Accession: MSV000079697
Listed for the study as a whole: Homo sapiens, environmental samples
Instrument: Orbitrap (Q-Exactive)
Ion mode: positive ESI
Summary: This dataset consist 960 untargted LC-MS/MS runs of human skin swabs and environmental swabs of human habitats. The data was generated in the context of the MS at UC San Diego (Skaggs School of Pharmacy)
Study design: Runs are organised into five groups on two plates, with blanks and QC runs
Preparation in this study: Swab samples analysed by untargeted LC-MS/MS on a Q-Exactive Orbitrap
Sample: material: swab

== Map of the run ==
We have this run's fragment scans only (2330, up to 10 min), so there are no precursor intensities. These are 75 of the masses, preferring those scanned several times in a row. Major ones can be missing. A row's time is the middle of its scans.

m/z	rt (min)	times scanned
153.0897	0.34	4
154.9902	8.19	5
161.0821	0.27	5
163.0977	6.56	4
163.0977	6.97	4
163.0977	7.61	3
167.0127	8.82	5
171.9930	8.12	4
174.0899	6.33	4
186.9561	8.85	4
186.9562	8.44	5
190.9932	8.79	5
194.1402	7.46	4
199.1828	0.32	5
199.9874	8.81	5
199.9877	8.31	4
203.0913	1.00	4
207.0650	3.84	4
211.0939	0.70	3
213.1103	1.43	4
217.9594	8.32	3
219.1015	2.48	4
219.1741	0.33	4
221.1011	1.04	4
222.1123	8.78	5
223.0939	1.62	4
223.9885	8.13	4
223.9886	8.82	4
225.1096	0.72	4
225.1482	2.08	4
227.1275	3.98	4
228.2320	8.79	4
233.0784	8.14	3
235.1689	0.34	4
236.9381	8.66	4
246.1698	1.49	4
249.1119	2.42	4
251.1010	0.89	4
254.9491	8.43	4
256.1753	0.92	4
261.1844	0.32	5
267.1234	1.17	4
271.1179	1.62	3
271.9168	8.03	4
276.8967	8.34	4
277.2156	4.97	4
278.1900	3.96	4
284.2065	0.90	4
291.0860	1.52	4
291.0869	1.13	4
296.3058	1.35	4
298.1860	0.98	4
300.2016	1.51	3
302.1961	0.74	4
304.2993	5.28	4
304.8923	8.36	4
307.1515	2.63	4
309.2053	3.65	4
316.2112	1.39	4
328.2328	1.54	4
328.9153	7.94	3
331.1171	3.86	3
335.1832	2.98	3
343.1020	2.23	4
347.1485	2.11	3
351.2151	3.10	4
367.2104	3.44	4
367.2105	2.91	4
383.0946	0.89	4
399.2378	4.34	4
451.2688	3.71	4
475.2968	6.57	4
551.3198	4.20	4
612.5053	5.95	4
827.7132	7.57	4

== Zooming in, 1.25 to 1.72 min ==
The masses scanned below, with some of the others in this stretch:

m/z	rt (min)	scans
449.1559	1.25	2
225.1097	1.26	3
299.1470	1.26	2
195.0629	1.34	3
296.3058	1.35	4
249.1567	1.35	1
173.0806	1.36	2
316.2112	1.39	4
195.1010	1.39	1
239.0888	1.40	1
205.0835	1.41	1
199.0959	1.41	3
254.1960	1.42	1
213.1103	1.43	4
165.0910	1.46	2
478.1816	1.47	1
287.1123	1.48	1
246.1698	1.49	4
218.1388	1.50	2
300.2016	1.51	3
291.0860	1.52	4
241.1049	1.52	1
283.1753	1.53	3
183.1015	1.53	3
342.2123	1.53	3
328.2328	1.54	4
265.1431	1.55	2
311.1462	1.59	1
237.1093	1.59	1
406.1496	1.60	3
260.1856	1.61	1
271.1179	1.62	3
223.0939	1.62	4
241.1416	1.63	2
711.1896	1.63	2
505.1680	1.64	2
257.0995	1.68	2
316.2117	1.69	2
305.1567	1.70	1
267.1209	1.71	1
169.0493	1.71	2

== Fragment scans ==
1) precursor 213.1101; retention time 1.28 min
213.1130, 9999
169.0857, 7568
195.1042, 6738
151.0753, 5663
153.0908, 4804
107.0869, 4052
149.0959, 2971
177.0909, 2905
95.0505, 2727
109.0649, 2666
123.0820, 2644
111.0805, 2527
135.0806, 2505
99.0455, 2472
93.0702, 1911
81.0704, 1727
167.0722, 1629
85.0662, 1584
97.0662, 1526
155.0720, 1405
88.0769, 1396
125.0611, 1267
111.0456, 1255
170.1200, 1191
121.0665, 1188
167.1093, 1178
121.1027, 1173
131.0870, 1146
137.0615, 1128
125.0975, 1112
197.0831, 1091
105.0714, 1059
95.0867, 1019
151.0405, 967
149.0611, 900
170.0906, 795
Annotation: Formula: undetermined. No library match.

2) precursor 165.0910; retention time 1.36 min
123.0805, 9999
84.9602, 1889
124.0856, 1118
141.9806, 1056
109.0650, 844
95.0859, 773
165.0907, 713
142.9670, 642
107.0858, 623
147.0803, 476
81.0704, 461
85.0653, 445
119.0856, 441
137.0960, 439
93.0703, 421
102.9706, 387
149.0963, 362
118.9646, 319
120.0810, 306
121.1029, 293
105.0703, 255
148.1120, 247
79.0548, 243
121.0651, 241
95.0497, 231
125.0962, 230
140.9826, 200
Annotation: C10H13O2+; most likely C10H12O2 as [M+H]+. No structure assigned. Estimated probability 0.83.
Peaks:
m/z 81.0704 C6H9+
m/z 85.0653 C5H9O+
m/z 93.0703 C7H9+
m/z 95.0859 C7H11+
m/z 107.0858 C8H11+
m/z 109.0650 C7H9O+
m/z 119.0856 C9H11+
m/z 123.0805 C8H11O+
m/z 137.0960 C9H13O+
m/z 147.0803 C10H11O+
m/z 165.0907 C10H13O2+ precursor

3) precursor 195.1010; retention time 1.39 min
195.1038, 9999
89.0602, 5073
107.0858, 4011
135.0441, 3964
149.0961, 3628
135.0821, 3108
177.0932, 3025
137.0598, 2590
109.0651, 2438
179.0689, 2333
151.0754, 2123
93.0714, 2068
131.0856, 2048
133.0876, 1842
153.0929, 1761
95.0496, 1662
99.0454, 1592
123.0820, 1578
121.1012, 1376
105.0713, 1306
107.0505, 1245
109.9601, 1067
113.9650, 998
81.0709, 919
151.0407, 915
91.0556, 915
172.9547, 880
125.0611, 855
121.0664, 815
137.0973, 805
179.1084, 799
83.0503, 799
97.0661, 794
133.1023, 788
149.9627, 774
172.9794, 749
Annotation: Mass differences fit CH2O2 to 149.0961, CH2O2 + H2O to 131.0856, C2H2O3 to 121.1012. Formula candidates: C11H15O3+, score 0.84. If C11H15O3+: assigned product ions: 151.0754 C9H11O2+, 149.0961 C10H13O+, 137.0598 C8H9O2+, 135.0441 C8H7O2+, 133.1023 C10H13+, 131.0856 C10H11+, 121.1012 C9H13+, 109.0651 C7H9O+, 107.0858 C8H11+, 95.0496 C6H7O+, 81.0709 C6H9+. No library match.

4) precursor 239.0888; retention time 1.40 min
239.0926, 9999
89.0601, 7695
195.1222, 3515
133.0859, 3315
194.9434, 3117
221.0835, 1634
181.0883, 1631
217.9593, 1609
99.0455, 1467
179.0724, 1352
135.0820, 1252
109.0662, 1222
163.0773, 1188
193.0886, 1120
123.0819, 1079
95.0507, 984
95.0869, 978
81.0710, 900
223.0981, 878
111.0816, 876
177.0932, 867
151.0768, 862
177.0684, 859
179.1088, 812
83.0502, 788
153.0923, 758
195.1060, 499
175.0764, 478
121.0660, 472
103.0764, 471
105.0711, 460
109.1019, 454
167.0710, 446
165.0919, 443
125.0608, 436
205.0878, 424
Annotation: Small ions: 109.1019 C8H13+, 89.0601 C4H9O2+. Formula: undetermined. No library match.

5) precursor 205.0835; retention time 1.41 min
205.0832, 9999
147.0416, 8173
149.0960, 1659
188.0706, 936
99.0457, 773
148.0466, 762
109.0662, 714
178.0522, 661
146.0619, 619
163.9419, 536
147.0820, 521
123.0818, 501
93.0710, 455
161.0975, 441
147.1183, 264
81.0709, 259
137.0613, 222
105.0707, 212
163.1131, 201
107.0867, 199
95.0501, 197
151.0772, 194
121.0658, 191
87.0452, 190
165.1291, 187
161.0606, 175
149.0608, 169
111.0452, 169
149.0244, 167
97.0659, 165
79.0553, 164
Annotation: Tentative composition C10H14NaO3+. This scan alone may not settle the call. Estimated probability 0.88.
Peaks:
m/z 147.0416 C7H8NaO2+
m/z 205.0832 C10H14NaO3+ precursor

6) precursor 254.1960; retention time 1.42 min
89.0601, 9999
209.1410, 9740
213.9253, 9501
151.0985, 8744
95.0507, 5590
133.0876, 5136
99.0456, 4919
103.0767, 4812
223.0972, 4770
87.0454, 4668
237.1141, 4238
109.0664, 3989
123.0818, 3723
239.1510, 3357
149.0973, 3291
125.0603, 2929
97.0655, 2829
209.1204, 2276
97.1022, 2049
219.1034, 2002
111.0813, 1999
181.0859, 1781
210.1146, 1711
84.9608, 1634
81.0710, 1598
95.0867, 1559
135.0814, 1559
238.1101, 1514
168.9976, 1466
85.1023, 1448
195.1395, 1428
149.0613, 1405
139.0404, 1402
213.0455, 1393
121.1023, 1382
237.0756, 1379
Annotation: Tentative composition C11H28NO5+. This scan alone may not settle the call.

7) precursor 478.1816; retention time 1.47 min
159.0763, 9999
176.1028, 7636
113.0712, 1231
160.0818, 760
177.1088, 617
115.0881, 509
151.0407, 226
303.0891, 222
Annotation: Small ions: 159.0763 C6H11N2O3+, 113.0712 C5H9N2O+. Formula: undetermined. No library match.

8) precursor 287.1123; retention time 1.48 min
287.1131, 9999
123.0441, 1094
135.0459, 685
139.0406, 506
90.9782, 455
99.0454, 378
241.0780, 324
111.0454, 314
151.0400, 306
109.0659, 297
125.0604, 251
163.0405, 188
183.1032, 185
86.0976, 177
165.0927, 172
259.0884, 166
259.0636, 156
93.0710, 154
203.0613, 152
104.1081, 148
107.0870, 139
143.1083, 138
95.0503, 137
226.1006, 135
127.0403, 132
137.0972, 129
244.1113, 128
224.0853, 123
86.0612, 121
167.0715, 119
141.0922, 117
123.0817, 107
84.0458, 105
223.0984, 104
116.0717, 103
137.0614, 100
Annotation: Mass differences fit C6H10O5 to 125.0604. Small ions: 125.0604 C7H9O2+. Formula: undetermined. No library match.

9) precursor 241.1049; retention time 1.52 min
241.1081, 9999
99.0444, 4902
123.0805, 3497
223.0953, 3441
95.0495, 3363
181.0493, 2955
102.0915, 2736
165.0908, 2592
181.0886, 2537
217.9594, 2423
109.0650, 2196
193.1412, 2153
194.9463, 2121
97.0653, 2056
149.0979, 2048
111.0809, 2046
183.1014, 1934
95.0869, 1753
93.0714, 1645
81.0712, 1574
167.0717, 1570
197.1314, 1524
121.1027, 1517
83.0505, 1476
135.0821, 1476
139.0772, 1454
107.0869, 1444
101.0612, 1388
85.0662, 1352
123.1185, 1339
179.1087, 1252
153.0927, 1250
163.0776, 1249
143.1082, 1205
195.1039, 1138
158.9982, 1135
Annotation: Mass differences fit H2O to 223.0953. Small ions: 111.0809 C7H11O+, 102.0915 C5H12NO+, 99.0444 C5H7O2+, 97.0653 C6H9O+. Formula: undetermined. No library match.

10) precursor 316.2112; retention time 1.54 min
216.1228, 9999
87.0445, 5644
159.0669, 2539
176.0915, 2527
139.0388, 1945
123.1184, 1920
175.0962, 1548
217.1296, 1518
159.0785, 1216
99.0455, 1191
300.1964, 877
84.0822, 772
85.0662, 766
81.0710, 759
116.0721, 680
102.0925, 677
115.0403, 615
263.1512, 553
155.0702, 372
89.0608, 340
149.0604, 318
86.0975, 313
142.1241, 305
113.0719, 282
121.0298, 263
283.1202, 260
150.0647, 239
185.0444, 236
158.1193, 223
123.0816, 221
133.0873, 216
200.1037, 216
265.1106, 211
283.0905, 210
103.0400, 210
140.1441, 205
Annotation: Formula candidates: C16H30NO5+, score 0.51. Top candidate: [M+H]+ of C16H29NO5. If C16H30NO5+: fragments: 216.1228 C10H18NO4+, 176.0915 C7H14NO4+, 175.0962 C8H15O4+, 139.0388 C7H7O3+, 87.0445 C4H7O2+. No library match.

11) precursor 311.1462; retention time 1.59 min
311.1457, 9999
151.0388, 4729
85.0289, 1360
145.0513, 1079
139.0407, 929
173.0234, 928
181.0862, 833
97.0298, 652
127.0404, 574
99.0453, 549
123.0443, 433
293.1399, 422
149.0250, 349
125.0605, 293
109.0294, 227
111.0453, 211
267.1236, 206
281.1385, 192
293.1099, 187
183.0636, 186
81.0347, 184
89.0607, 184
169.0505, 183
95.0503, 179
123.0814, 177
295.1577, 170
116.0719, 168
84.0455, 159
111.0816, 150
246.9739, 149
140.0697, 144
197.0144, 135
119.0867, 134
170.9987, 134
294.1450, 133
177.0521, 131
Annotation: C14H24NaO6+; most likely C14H24O6 as [M+Na]+. No structure assigned. This scan alone may not settle the call. Estimated probability 0.74.
Peaks:
m/z 85.0289 C4H5O2+
m/z 109.0294 C6H5O2+
m/z 123.0443 C7H7O2+
m/z 125.0605 C7H9O2+
m/z 151.0388 C8H7O3+
m/z 181.0862 C10H13O3+
m/z 311.1457 C14H24NaO6+ precursor

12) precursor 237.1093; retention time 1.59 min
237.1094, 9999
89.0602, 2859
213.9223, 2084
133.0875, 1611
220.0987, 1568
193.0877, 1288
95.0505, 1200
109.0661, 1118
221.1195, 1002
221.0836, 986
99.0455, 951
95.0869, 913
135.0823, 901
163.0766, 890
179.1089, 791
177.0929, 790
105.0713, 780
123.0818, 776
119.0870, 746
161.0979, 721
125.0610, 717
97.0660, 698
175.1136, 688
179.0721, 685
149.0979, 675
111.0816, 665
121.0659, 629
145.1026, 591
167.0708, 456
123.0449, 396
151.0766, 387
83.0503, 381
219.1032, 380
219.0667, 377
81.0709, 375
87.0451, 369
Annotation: C11H18NaO4+; most likely C11H18O4 as [M+Na]+. No structure assigned.

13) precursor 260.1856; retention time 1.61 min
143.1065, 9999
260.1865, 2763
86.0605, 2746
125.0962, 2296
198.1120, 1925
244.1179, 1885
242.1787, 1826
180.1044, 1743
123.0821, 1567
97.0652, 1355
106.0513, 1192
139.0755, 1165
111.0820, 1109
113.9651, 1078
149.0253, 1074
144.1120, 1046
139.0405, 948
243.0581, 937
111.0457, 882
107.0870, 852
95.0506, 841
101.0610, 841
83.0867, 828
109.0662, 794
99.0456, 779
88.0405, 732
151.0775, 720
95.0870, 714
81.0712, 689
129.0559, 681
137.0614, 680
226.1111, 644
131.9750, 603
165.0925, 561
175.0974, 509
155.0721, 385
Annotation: Composition C13H26NO4+; not identified further. This scan alone may not settle the call. Estimated probability 0.97.
Peaks:
m/z 97.0652 C6H9O+
m/z 139.0755 C8H11O2+
m/z 143.1065 C8H15O2+
m/z 175.0974 C8H15O4+
m/z 198.1120 C10H16NO3+
m/z 260.1865 C13H26NO4+ precursor

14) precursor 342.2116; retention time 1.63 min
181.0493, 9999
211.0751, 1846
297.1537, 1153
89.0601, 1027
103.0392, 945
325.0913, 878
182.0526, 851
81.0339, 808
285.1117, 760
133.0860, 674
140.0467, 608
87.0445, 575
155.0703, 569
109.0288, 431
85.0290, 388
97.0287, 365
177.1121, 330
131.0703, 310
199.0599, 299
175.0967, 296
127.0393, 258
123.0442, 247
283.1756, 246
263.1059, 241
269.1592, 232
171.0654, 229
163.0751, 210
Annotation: Tentative composition C14H32NO8+. Estimated probability 0.67.
Peaks:
m/z 81.0339 C5H5O+
m/z 87.0445 C4H7O2+
m/z 89.0601 C4H9O2+
m/z 103.0392 C4H7O3+
m/z 109.0288 C6H5O2+
m/z 133.0860 C6H13O3+
m/z 155.0703 C8H11O3+
m/z 181.0493 C9H9O4+
m/z 297.1537 C12H25O8+

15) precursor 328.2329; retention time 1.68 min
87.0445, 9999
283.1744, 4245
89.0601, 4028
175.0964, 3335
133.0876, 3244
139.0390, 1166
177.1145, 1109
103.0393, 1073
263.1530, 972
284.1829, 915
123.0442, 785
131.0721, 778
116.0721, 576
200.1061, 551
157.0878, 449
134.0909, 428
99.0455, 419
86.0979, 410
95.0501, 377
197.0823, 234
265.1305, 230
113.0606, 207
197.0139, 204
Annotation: C14H34NO7+; most likely C14H30O7 as [M+NH4]+. No structure assigned. Estimated probability 0.77.
Peaks:
m/z 87.0445 C4H7O2+
m/z 89.0601 C4H9O2+
m/z 103.0393 C4H7O3+
m/z 123.0442 C7H7O2+
m/z 139.0390 C7H7O3+
m/z 175.0964 C8H15O4+
m/z 177.1145 C11H15NO+•
m/z 283.1744 C12H27O7+

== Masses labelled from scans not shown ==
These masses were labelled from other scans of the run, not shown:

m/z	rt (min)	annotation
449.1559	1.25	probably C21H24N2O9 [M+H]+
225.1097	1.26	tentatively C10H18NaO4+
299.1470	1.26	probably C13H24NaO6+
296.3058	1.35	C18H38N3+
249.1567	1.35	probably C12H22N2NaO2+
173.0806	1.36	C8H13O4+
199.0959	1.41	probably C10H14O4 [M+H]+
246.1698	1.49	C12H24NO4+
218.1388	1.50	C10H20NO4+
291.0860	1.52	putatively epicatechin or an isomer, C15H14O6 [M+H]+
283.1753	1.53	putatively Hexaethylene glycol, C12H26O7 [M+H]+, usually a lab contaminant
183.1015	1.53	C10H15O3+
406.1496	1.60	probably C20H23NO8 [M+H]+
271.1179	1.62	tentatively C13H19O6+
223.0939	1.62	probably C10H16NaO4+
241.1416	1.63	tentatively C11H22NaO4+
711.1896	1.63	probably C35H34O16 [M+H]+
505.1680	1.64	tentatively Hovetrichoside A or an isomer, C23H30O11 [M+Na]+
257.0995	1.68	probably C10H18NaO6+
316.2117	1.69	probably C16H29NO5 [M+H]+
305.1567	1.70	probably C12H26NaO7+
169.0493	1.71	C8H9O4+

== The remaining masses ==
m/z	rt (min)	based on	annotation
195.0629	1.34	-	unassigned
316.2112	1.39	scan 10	unassigned
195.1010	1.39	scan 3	unassigned
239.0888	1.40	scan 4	unassigned
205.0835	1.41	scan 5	tentatively C10H14NaO3+
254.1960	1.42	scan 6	tentatively C11H28NO5+
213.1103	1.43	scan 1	unassigned
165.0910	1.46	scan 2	probably C10H12O2 [M+H]+
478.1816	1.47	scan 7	unassigned
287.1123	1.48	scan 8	unassigned
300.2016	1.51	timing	probably [M+NH4]+ of the molecule that gives 283.1753 (putatively Hexaethylene glycol), usually a lab contaminant
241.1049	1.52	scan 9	unassigned
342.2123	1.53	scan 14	tentatively C14H32NO8+
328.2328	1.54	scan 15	probably C14H30O7 [M+NH4]+, in a PEG-type series, so probably a contaminant
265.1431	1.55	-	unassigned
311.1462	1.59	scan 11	probably C14H24O6 [M+Na]+
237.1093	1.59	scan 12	probably C11H18O4 [M+Na]+
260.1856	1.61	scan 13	probably C13H26NO4+
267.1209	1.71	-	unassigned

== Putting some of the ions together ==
- At 1.53 min, 2 masses probably come from one molecule, putatively Hexaethylene glycol (C12H26O7), usually a lab contaminant: 283.1753 [M+H]+ and 300.2016 [M+NH4]+.